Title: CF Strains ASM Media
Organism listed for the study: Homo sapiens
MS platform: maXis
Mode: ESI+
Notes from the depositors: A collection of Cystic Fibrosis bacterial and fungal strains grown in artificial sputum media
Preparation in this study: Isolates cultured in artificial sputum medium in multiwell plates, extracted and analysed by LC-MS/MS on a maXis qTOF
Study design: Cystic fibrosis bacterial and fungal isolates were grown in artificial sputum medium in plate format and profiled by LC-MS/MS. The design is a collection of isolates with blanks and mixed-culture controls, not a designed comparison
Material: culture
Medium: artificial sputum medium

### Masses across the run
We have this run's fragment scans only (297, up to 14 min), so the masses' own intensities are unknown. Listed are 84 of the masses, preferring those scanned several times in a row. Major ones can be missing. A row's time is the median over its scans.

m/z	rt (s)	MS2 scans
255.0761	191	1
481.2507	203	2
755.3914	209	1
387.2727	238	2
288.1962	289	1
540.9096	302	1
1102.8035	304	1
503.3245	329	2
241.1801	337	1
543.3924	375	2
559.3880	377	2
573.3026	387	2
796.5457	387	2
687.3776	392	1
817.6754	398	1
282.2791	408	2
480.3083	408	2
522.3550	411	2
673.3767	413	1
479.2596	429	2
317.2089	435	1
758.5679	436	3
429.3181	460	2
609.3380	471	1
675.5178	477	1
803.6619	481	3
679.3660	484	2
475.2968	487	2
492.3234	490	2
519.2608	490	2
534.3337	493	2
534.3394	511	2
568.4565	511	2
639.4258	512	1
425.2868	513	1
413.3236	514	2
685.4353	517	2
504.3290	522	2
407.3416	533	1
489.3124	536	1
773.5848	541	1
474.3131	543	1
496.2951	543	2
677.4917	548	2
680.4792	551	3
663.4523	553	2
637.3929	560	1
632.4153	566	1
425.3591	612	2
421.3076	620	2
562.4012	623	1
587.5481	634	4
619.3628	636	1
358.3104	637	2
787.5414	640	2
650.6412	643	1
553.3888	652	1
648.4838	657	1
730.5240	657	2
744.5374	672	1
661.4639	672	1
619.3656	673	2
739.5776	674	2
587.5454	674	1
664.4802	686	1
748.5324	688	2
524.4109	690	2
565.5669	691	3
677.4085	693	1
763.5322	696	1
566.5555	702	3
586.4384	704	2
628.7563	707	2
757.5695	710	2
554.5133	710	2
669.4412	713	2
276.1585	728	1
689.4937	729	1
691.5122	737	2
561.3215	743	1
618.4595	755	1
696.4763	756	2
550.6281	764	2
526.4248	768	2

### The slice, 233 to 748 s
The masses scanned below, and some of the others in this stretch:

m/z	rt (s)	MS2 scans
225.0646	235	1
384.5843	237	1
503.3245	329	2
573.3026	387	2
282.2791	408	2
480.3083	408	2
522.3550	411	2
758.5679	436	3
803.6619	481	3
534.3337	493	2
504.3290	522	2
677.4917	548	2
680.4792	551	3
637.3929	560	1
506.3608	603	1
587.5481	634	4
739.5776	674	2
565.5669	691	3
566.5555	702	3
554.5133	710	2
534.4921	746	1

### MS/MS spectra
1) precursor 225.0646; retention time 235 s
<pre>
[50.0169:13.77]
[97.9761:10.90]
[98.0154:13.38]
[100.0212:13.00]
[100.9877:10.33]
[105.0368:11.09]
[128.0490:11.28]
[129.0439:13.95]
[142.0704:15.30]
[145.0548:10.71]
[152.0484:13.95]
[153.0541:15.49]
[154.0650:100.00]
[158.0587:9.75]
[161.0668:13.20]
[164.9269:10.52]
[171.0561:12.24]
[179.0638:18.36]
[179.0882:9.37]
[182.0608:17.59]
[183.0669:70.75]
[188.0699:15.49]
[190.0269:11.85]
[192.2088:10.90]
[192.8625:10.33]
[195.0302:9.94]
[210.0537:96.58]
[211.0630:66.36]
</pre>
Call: Ion formula probably C13H9N2O2+. This scan alone may not settle the call.

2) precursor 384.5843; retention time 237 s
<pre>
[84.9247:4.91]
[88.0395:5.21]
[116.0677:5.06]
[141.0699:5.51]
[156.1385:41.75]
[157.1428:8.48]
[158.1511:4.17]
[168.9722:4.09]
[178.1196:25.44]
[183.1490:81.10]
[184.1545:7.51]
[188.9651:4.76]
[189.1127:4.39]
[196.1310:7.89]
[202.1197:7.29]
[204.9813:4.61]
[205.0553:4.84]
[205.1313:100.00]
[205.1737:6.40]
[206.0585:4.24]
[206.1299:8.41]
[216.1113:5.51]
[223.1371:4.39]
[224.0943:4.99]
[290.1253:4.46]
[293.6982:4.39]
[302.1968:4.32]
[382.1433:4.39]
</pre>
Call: Fragments with one fitting formula: 141.0699 C11H9+, 88.0395 C3H6NO2+.

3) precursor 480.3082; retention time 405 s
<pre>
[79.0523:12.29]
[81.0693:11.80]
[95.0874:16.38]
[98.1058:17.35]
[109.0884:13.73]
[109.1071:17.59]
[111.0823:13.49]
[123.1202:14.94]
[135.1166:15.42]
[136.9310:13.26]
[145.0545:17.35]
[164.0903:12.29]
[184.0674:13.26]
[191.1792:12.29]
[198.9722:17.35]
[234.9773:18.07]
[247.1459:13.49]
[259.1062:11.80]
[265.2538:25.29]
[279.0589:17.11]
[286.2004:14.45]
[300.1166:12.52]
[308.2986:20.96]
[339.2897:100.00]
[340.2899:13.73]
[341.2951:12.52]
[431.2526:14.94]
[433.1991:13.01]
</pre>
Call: Ion formula probably C23H47NO7P+.

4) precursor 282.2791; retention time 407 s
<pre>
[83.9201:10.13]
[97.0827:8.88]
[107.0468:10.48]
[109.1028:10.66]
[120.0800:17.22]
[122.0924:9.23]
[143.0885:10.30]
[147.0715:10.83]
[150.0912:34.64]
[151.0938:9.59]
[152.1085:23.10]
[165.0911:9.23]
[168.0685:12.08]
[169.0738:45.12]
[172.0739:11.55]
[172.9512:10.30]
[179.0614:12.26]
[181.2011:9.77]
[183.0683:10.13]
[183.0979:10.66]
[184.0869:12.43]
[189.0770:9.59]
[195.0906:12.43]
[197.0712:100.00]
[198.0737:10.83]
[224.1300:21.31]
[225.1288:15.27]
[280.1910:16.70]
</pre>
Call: Ion formula probably C18H36NO+. Much of the strong signal is not assigned to this ion.

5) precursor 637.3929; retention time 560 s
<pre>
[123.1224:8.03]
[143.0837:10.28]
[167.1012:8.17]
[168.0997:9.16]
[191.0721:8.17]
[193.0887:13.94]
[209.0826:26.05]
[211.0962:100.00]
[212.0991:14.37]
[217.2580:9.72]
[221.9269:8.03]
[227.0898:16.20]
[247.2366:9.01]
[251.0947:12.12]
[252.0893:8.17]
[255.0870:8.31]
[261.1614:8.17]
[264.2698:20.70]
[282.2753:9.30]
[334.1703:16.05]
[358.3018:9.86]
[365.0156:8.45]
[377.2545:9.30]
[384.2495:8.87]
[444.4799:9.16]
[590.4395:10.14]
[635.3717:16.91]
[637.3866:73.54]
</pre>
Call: No confident match or formula.

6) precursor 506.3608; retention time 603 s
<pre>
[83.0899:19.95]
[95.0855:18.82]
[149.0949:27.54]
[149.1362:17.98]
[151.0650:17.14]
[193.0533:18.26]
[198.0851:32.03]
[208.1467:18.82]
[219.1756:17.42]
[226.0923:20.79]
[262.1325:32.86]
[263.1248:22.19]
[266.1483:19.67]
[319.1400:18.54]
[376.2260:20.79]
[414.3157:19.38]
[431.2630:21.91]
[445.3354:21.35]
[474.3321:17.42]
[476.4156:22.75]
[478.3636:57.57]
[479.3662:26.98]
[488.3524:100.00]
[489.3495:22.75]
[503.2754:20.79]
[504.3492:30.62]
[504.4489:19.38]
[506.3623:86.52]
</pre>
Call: Ion formula probably C26H53NO6P+.

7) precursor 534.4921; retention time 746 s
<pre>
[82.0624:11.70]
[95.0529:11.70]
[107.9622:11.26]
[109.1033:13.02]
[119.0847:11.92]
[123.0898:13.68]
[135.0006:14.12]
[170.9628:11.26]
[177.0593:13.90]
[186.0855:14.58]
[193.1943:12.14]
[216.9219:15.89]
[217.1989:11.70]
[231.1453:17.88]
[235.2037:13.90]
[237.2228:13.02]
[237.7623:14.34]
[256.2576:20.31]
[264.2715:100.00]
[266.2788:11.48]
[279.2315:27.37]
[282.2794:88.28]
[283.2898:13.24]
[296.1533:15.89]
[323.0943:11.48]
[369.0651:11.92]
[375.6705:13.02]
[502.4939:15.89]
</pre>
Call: Ion formula probably C34H64NO3+. This scan alone may not settle the call. Much of the strong signal is not assigned to this ion.

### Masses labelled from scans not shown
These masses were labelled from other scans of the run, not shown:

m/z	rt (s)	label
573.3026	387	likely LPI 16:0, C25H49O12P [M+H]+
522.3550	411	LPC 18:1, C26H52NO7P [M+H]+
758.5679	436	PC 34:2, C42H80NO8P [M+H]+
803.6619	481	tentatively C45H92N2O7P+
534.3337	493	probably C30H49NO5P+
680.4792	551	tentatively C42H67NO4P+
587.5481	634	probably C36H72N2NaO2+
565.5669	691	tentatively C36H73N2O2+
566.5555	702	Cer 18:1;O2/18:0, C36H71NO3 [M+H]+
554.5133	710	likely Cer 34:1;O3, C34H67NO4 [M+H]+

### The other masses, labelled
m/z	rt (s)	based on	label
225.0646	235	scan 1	tentatively C13H9N2O2+
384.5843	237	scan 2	unknown
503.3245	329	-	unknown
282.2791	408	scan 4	tentatively C18H36NO+ (the spectrum may be mixed)
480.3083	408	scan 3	tentatively C23H47NO7P+
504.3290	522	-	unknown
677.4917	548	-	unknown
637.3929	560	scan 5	unknown
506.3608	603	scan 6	tentatively C26H53NO6P+
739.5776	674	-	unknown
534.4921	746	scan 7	tentatively C34H64NO3+ (the spectrum may be mixed)